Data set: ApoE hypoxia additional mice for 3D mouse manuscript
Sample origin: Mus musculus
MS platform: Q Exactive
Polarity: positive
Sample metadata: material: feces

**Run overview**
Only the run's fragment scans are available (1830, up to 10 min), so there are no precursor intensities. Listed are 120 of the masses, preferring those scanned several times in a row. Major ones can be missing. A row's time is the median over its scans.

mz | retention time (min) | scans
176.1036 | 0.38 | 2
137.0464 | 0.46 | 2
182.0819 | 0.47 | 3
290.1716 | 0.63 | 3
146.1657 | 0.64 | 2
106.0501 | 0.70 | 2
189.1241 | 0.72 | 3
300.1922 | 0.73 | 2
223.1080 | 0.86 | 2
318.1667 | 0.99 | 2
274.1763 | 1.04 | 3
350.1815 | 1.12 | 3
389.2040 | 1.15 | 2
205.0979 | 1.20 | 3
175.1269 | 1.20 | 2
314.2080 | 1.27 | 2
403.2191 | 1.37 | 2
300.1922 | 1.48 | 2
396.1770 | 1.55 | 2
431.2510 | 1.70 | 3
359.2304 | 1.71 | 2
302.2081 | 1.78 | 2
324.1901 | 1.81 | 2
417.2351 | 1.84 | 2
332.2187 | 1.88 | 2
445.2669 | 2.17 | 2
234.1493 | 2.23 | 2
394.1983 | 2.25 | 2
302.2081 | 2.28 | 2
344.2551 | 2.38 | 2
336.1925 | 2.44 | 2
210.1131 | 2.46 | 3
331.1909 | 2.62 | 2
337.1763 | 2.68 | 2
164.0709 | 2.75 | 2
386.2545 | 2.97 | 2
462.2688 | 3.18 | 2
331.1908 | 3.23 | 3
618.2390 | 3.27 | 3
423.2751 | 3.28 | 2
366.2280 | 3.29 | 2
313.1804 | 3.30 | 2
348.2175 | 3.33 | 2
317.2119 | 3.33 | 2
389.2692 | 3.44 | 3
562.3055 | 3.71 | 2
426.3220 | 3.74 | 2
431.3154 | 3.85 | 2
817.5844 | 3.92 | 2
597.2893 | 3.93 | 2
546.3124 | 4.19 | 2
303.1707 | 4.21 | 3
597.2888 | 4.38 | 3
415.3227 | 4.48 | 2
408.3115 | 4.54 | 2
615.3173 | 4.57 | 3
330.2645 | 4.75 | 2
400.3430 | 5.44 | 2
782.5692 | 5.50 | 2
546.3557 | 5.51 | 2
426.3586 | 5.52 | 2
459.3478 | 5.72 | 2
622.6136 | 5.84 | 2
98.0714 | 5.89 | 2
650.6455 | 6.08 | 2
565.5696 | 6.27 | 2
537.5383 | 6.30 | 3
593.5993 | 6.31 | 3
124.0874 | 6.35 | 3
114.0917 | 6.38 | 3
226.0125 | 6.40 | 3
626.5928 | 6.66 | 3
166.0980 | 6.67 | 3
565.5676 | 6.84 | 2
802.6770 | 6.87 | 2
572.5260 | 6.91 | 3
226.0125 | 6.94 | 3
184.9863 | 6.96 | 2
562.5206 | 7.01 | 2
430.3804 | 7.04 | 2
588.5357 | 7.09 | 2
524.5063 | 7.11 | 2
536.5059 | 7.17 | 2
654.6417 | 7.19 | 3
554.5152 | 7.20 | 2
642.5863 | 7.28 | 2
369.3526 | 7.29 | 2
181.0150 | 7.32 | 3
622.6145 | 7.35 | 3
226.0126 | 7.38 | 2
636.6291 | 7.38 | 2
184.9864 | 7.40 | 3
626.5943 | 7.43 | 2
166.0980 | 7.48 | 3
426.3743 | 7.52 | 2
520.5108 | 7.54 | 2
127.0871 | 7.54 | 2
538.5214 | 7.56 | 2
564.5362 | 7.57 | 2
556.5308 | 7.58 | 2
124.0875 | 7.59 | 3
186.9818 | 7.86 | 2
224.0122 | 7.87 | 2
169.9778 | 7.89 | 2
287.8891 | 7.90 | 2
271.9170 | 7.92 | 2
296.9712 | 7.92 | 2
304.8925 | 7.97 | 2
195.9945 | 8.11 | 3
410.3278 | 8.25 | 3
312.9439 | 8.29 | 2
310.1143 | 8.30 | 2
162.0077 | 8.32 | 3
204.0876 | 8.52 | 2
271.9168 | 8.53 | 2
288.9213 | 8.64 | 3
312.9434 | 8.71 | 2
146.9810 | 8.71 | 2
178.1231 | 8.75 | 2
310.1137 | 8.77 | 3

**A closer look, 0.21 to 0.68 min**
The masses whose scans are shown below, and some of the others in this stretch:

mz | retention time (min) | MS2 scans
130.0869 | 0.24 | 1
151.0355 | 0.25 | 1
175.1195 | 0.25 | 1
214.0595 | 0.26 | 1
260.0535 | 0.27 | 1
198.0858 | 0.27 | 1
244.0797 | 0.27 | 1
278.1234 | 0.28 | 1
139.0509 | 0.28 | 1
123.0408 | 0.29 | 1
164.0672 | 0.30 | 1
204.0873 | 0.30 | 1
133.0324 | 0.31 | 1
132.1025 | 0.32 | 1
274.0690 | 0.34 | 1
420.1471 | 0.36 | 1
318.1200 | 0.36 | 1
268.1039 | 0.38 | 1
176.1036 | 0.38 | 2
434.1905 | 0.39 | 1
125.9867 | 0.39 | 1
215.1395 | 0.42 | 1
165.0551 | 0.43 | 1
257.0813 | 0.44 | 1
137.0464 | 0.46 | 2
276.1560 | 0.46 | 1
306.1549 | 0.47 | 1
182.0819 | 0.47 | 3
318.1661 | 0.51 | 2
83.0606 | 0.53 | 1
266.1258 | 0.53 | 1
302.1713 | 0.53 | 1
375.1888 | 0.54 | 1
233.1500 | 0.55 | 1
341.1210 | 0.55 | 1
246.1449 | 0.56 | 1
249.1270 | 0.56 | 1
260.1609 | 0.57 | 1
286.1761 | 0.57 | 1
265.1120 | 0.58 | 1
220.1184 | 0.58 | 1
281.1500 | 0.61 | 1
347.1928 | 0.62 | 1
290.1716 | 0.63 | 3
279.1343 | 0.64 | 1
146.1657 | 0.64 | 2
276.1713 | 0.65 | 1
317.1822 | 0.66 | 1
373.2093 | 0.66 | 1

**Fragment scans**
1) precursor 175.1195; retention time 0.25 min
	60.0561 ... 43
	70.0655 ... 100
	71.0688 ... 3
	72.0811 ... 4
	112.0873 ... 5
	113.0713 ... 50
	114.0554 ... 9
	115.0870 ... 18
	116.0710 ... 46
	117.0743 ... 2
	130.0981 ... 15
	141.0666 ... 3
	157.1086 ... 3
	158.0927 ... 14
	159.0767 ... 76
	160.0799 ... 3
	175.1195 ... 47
Likely Arginine, NC(N)=NCCCC(N)C(=O)O (C6H14N4O2, [M+H]+).
Peak assignments: 70.0655: C4H8N+; 112.0873: C5H10N3+; 113.0713: C5H9N2O+; 114.0554: C5H8NO2+; 115.0870: C5H11N2O+; 116.0710: C5H10NO2+ (*CCCC(N)C(=O)O); 130.0981: C5H12N3O+; 158.0927: C6H12N3O2+; 175.1195: C6H15N4O2+ precursor
Possible structures for C6H14N4O2 [M+H]+ (probability): Arginine, NC(N)=NCCCC(N)C(=O)O: 79%; not listed: 21%

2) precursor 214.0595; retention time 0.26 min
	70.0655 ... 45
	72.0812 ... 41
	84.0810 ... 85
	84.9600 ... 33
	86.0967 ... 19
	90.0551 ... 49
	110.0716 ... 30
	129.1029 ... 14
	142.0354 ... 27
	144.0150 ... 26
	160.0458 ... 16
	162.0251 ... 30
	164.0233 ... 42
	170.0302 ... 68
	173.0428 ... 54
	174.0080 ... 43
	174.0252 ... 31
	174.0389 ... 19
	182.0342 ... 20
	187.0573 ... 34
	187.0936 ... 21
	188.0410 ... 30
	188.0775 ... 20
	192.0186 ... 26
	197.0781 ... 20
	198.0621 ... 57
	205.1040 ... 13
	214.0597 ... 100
Tentative composition C6H13KN3O3+. Another ion of the same compound would help confirm this.

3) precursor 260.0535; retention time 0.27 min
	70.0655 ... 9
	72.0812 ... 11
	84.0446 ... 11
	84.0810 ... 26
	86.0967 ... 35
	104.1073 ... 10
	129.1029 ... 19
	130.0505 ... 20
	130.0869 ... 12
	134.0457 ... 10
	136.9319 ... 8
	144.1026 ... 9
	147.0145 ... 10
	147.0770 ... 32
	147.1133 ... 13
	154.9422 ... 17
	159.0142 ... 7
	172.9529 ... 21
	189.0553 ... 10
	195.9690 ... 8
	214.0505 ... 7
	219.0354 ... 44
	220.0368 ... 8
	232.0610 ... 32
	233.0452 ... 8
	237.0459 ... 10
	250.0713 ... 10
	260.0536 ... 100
By mass alone: 130.0505 C5H8NO3+, 104.1073 C5H14NO+, 84.0446 C4H6NO+, 72.0812 C4H10N+, 70.0655 C4H8N+. No formula scored well. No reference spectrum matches.

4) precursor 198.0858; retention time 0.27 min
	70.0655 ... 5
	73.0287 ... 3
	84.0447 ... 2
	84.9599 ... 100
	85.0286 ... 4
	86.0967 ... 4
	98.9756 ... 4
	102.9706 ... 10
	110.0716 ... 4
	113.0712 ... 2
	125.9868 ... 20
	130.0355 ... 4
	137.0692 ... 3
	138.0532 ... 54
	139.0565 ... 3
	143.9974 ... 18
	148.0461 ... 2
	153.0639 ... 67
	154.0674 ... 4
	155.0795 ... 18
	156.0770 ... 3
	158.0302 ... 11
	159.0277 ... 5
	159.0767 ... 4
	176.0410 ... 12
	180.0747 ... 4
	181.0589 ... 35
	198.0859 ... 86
Tentative composition C6H13N3NaO3+.
Peak assignments: 70.0655: C4H8N+; 110.0716: C5H8N3+; 138.0532: C5H9NNaO2+; 153.0639: C5H10N2NaO2+; 155.0795: C5H12N2NaO2+; 159.0767: C6H11N2O3+; 181.0589: C6H10N2NaO3+; 198.0859: C6H13N3NaO3+ precursor

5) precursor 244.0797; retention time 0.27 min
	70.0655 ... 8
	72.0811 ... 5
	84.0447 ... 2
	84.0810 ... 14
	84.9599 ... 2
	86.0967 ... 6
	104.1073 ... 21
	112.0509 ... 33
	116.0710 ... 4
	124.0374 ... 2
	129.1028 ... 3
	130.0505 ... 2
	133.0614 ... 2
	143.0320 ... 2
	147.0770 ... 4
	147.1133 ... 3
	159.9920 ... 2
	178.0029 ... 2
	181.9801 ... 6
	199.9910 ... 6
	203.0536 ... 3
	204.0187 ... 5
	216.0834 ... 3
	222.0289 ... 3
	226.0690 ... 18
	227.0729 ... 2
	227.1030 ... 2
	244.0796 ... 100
C8H15NNaO6+; most likely C8H15NO6 as [M+Na]+. No structure assigned.
Peak assignments: 70.0655: C4H8N+; 72.0811: C4H10N+; 84.0447: C4H6NO+; 84.0810: C5H10N+; 86.0967: C5H12N+; 104.1073: C5H14NO+; 116.0710: C5H10NO2+; 124.0374: C4H7NNaO2+; 130.0505: C5H8NO3+; 143.0320: C4H8NaO4+; 203.0536: C6H12NaO6+; 226.0690: C8H13NNaO5+; 244.0796: C8H15NNaO6+ precursor
Possible structures for C8H15NO6 [M+Na]+ (probability): N-Acetyl-D-Mannosamine, CC(=O)NC(C=O)C(O)C(O)C(O)CO: 26%; N-acetylglucosamine, CC(=O)NC1C(O)OC(CO)C(O)C1O: 22%; not listed: 52%

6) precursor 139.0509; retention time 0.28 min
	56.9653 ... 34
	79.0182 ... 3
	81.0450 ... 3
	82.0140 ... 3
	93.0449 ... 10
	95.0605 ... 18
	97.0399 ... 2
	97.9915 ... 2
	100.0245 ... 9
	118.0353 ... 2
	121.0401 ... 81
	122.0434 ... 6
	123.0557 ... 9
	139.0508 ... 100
Likely Urocanic acid, O=C(O)C=Cc1cnc[nH]1 (C6H6N2O2, [M+H]+).
Peak assignments: 81.0450: C4H5N2+; 93.0449: C5H5N2+; 95.0605: C5H7N2+; 121.0401: C6H5N2O+; 139.0508: C6H7N2O2+ precursor
Possible structures for C6H6N2O2 [M+H]+ (probability): Urocanic acid, O=C(O)C=Cc1cnc[nH]1: 88%; 2-(1H-pyrimidin-6-ylidene)acetic acid, O=C(O)C=C1C=CN=CN1: 4%; not listed: 8%

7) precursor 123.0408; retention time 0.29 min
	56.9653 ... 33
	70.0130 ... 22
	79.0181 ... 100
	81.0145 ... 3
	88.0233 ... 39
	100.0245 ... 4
Reads as magnesium adduct ion (MgC4H7N2O+).

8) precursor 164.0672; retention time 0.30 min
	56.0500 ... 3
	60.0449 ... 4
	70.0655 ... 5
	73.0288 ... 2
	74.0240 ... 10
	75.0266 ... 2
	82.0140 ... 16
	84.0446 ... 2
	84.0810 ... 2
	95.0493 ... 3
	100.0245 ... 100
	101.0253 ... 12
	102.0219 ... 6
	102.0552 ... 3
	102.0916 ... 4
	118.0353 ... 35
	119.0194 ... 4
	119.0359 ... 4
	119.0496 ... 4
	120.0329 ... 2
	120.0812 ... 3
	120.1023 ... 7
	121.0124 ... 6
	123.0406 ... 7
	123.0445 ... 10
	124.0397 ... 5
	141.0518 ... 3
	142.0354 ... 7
Reads as magnesium adduct ion (MgC6H10N3O+).

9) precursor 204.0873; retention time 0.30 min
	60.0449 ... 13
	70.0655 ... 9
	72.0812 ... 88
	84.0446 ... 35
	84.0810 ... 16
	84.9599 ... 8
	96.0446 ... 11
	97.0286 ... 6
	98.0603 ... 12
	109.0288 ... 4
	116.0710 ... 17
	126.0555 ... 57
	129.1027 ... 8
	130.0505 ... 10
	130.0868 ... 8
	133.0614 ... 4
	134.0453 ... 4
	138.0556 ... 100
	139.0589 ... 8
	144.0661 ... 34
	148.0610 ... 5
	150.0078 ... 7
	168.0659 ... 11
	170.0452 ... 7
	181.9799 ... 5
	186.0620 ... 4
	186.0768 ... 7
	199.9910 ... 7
Likely N-acetylglucosamine, CC(=O)NC1C(O)OC(CO)C(O)C1O or a close isomer (C8H15NO6, [M+H-H2O]+). Likely class: Organooxygen compounds.
Peak assignments: 60.0449: C2H6NO+; 70.0655: C4H8N+; 72.0812: C4H10N+; 84.0446: C4H6NO+; 84.0810: C5H10N+; 96.0446: C5H6NO+; 97.0286: C5H5O2+; 98.0603: C5H8NO+; 109.0288: C6H5O2+; 116.0710: C5H10NO2+; 126.0555: C6H8NO2+; 130.0505: C5H8NO3+; 130.0868: C6H12NO2+; 134.0453: C4H8NO4+; 138.0556: C7H8NO2+; 144.0661: C6H10NO3+; 148.0610: C5H10NO4+; 168.0659: C8H10NO3+; 170.0452: C7H8NO4+; 186.0768: C8H12NO4+
Possible structures for C8H15NO6 [M+H-H2O]+ (probability): N-acetylglucosamine, CC(=O)NC1C(O)OC(CO)C(O)C1O: 21%; N-Acetyl-D-Mannosamine, CC(=O)NC(C=O)C(O)C(O)C(O)CO: 5%; CC(=O)NC1C(O)C(O)OC(CO)C1O: 4%; not listed: 70%

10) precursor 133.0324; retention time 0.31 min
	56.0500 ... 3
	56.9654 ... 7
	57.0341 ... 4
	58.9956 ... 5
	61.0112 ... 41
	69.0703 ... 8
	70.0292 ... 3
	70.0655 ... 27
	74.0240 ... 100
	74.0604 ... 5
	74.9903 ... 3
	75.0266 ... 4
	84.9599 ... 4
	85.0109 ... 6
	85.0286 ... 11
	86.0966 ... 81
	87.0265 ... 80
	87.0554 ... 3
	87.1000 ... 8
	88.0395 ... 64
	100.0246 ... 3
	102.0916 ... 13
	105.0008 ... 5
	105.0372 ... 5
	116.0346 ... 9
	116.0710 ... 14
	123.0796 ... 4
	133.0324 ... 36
Mass differences fit CH2O2 to 87.0265, CH4S to 85.0286. By mass alone: 85.0286 C4H5O2+, 69.0703 C5H9+. No formula scored well. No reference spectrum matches.

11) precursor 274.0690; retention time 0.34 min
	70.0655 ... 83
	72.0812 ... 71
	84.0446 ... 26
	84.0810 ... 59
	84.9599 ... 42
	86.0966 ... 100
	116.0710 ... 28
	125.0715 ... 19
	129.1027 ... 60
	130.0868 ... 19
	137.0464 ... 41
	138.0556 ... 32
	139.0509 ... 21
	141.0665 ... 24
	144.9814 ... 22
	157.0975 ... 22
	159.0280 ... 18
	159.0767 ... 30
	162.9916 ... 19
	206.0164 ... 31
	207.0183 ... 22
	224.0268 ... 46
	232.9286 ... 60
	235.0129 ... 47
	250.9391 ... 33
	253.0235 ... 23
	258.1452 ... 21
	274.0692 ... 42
Tentative composition C9H17KNO6+. Another ion of the same compound would help confirm this.

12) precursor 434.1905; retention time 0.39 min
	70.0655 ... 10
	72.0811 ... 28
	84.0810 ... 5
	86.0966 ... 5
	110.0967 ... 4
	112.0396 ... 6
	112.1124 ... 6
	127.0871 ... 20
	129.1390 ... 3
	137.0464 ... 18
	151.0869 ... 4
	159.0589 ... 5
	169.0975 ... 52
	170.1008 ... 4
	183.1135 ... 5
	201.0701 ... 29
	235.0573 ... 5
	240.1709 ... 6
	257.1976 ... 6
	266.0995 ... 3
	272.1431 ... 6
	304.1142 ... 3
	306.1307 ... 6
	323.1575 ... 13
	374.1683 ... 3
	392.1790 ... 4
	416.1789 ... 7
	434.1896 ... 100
C17H32N5O4S2+; most likely C17H31N5O4S2 as [M+H]+. No structure assigned.
Peak assignments: 70.0655: C4H8N+; 72.0811: C4H10N+; 84.0810: C5H10N+; 86.0966: C5H12N+; 110.0967: C7H12N+; 112.0396: C5H6NO2+; 112.1124: C7H14N+; 127.0871: C6H11N2O+; 129.1390: C7H17N2+; 151.0869: C8H11N2O+; 159.0589: C6H11N2OS+; 169.0975: C8H13N2O2+; 183.1135: C9H15N2O2+; 235.0573: C8H15N2O2S2+; 240.1709: C12H22N3O2+; 257.1976: C12H25N4O2+; 266.0995: C9H20N3O2S2+; 272.1431: C12H22N3O2S+; 306.1307: C12H24N3O2S2+; 323.1575: C12H27N4O2S2+; 374.1683: C15H28N5O2S2+; 392.1790: C15H30N5O3S2+; 416.1789: C17H30N5O3S2+; 434.1896: C17H32N5O4S2+ precursor

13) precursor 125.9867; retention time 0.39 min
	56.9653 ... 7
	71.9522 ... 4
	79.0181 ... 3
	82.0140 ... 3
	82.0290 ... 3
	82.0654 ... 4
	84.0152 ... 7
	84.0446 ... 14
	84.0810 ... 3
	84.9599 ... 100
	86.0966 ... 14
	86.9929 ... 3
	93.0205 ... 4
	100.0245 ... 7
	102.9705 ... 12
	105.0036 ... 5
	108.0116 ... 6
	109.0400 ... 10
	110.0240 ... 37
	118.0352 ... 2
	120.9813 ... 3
Reads as inorganic or metal-containing ion. This scan alone may not settle the call.

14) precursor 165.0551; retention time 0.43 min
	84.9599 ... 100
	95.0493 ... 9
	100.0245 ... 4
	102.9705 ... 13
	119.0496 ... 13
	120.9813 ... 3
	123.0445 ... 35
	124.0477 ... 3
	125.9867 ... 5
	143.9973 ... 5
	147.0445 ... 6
The ion is C9H9O3+. Much of the strong signal is not assigned to this ion.

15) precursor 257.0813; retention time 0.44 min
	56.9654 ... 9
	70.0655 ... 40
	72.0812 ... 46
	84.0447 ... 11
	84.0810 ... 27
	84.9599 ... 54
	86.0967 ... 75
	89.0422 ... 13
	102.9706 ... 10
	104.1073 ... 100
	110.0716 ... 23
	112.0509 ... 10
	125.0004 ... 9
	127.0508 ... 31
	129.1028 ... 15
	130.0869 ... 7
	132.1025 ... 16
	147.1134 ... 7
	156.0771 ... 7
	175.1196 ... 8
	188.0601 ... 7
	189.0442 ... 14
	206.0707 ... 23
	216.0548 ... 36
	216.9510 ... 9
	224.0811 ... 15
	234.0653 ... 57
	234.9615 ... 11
Reads as calcium adduct ion (CaC9H17N2O4+).

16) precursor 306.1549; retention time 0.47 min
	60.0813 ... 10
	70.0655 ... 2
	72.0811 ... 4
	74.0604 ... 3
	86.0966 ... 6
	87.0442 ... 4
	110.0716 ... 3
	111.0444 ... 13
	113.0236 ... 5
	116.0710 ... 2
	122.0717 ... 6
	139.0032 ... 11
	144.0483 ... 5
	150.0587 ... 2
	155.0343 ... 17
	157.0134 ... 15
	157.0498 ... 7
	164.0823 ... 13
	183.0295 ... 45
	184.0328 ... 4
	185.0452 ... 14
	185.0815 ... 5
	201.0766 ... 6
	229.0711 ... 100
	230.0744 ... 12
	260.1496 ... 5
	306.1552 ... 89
Tentative composition C13H24NO7+.
Peak assignments: 60.0813: C3H10N+; 86.0966: C5H12N+; 87.0442: C4H7O2+; 111.0444: C6H7O2+; 113.0236: C5H5O3+; 155.0343: C7H7O4+; 157.0134: C6H5O5+; 157.0498: C7H9O4+; 185.0815: C9H13O4+; 201.0766: C9H13O5+; 229.0711: C10H13O6+; 260.1496: C12H22NO5+; 306.1552: C13H24NO7+ precursor

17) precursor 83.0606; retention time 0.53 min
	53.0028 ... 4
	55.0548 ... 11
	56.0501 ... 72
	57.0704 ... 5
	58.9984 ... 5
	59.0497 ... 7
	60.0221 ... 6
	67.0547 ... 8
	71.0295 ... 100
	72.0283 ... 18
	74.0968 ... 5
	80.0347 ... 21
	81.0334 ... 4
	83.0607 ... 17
The ion is C4H7N2+. This scan alone may not settle the call. Much of the strong signal is not assigned to this ion.

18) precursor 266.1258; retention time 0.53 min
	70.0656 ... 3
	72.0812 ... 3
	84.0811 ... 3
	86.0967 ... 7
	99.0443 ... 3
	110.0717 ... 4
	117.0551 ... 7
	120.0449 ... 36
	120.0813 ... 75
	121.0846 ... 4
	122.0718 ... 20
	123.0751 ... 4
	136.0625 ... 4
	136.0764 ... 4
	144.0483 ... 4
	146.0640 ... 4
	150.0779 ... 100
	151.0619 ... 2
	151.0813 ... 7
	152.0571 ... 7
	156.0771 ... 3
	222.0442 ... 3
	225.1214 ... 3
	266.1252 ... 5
Tentative composition C11H16N5O3+.
Peak assignments: 86.0967: C5H12N+; 117.0551: C5H9O3+; 120.0449: C7H6NO+; 120.0813: C8H10N+; 122.0718: C6H8N3+; 136.0625: C5H6N5+; 136.0764: C8H10NO+; 150.0779: C6H8N5+; 152.0571: C5H6N5O+; 266.1252: C11H16N5O3+ precursor

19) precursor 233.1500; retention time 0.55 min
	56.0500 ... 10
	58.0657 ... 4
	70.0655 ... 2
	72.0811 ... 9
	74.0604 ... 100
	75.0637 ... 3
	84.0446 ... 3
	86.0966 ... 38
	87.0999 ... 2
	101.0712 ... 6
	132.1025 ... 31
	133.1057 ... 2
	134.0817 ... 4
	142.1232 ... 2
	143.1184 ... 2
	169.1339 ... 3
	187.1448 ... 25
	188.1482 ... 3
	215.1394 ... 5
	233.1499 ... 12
C10H21N2O4+; most likely C10H20N2O4 as [M+H]+. No structure assigned.
Peak assignments: 56.0500: C3H6N+; 72.0811: C4H10N+; 74.0604: C3H8NO+; 86.0966: C5H12N+; 101.0712: C4H9N2O+; 132.1025: C6H14NO2+; 134.0817: C5H12NO3+; 187.1448: C9H19N2O2+; 215.1394: C10H19N2O3+; 233.1499: C10H21N2O4+ precursor

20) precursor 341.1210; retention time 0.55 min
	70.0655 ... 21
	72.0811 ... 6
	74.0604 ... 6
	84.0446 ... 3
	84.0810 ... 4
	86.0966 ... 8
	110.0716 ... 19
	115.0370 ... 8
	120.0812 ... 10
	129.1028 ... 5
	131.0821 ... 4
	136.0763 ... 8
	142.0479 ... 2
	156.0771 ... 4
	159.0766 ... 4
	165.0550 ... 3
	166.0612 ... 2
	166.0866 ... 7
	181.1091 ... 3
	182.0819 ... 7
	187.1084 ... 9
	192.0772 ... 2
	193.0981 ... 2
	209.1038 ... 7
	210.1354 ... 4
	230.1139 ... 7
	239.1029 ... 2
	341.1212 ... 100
By mass alone: 159.0766 C6H11N2O3+, 156.0771 C6H10N3O2+, 136.0763 C8H10NO+, 131.0821 C5H11N2O2+, 129.1028 C6H13N2O+, 120.0812 C8H10N+, 110.0716 C5H8N3+, 86.0966 C5H12N+, 84.0810 C5H10N+, 84.0446 C4H6NO+, 74.0604 C3H8NO+, 72.0811 C4H10N+, 70.0655 C4H8N+. Tentative formulas, best first: C12H17N6O6+, score 0.50. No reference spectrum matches.

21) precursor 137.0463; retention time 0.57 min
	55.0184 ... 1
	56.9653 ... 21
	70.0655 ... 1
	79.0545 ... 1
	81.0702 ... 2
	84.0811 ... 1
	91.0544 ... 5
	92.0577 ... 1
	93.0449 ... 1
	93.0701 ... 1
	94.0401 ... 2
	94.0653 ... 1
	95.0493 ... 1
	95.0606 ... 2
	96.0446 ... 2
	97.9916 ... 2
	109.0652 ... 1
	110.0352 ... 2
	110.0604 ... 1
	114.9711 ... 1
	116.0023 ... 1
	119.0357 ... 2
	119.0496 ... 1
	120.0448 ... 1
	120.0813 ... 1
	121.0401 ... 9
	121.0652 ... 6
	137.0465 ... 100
C5H5N4O+; most likely C5H4N4O as [M+H]+. No structure assigned.

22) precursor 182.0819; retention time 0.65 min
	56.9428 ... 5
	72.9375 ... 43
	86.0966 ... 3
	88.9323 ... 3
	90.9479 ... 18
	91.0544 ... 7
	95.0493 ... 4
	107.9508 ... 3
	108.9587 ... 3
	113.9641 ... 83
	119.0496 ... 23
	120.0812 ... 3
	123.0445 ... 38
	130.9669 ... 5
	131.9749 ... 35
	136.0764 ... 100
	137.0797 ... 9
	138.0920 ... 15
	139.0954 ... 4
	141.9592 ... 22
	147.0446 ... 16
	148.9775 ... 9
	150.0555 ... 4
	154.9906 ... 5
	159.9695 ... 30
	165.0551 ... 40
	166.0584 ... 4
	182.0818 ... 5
[M+H]+ of C9H11NO3; best candidate, uncertain: Tyrosine, NC(Cc1ccc(O)cc1)C(=O)O.
Peak assignments: 91.0544: C7H7+; 119.0496: C8H7O+; 123.0445: C7H7O2+; 136.0764: C8H10NO+; 138.0920: C8H12NO+; 147.0446: C9H7O2+; 165.0551: C9H9O3+; 182.0818: C9H12NO3+ precursor
Possible structures for C9H11NO3 [M+H]+ (probability): Tyrosine, NC(Cc1ccc(O)cc1)C(=O)O: 68%; not listed: 32%

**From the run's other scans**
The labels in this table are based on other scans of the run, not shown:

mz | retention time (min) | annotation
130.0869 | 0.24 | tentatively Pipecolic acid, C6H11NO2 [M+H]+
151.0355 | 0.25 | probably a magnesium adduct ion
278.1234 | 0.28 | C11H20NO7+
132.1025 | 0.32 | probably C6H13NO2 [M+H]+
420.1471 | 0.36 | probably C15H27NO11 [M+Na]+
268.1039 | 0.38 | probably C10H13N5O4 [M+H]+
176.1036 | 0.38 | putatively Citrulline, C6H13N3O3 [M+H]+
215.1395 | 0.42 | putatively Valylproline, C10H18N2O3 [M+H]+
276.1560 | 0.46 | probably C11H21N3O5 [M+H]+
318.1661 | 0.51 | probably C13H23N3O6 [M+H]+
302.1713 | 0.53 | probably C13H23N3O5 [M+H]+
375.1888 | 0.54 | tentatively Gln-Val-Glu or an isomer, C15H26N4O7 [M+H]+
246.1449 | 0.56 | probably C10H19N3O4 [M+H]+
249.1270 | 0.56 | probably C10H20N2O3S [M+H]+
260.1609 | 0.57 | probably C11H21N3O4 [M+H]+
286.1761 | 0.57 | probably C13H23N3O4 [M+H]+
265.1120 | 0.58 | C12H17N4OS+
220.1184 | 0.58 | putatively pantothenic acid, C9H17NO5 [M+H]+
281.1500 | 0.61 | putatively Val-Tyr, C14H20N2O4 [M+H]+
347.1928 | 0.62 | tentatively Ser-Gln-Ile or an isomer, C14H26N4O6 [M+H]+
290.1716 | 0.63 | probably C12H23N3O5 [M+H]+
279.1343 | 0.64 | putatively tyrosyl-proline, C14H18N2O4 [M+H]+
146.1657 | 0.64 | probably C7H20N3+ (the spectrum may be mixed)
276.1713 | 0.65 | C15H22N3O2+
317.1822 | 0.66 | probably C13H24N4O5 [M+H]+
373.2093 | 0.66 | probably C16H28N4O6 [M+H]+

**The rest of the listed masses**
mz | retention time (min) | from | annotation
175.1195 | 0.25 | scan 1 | likely Arginine, C6H14N4O2 [M+H]+
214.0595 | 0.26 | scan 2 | tentatively C6H13KN3O3+
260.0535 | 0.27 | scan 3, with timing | probably [M+K]+ of the molecule that gives 244.0797 (C8H15NO6)
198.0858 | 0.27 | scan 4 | tentatively C6H13N3NaO3+
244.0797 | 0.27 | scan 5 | probably C8H15NO6 [M+Na]+
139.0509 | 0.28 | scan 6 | likely Urocanic acid, C6H6N2O2 [M+H]+
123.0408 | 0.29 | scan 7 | probably a magnesium adduct ion
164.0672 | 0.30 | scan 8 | probably a magnesium adduct ion
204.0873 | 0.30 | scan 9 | likely N-acetylglucosamine or an isomer, C8H15NO6 [M+H-H2O]+
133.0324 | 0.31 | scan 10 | not assigned
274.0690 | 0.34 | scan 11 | tentatively C9H17KNO6+
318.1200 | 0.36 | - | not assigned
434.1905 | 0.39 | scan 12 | probably C17H31N5O4S2 [M+H]+
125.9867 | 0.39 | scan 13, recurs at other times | probably an inorganic or metal-containing ion (perhaps background, or a peak's tail)
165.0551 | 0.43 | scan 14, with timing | probably [M+H-NH3]+ of the molecule that gives 182.0819 (tentatively Tyrosine)
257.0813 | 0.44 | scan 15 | probably a calcium adduct ion
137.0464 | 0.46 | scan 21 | probably C5H4N4O [M+H]+
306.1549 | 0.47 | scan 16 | tentatively C13H24NO7+
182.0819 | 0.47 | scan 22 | tentatively Tyrosine, C9H11NO3 [M+H]+
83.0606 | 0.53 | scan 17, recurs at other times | probably C4H7N2+ (the spectrum may be mixed) (perhaps background, or a peak's tail)
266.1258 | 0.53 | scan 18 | tentatively C11H16N5O3+
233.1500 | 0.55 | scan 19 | probably C10H20N2O4 [M+H]+
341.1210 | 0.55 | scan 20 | not assigned

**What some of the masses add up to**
- At 0.27 min, 2 masses probably come from one molecule, C8H15NO6: 244.0797 [M+Na]+ and 260.0535 [M+K]+.
- At 0.47 min, 2 masses probably come from one molecule, tentatively Tyrosine (C9H11NO3): 182.0819 [M+H]+ and 165.0551 [M+H-NH3]+.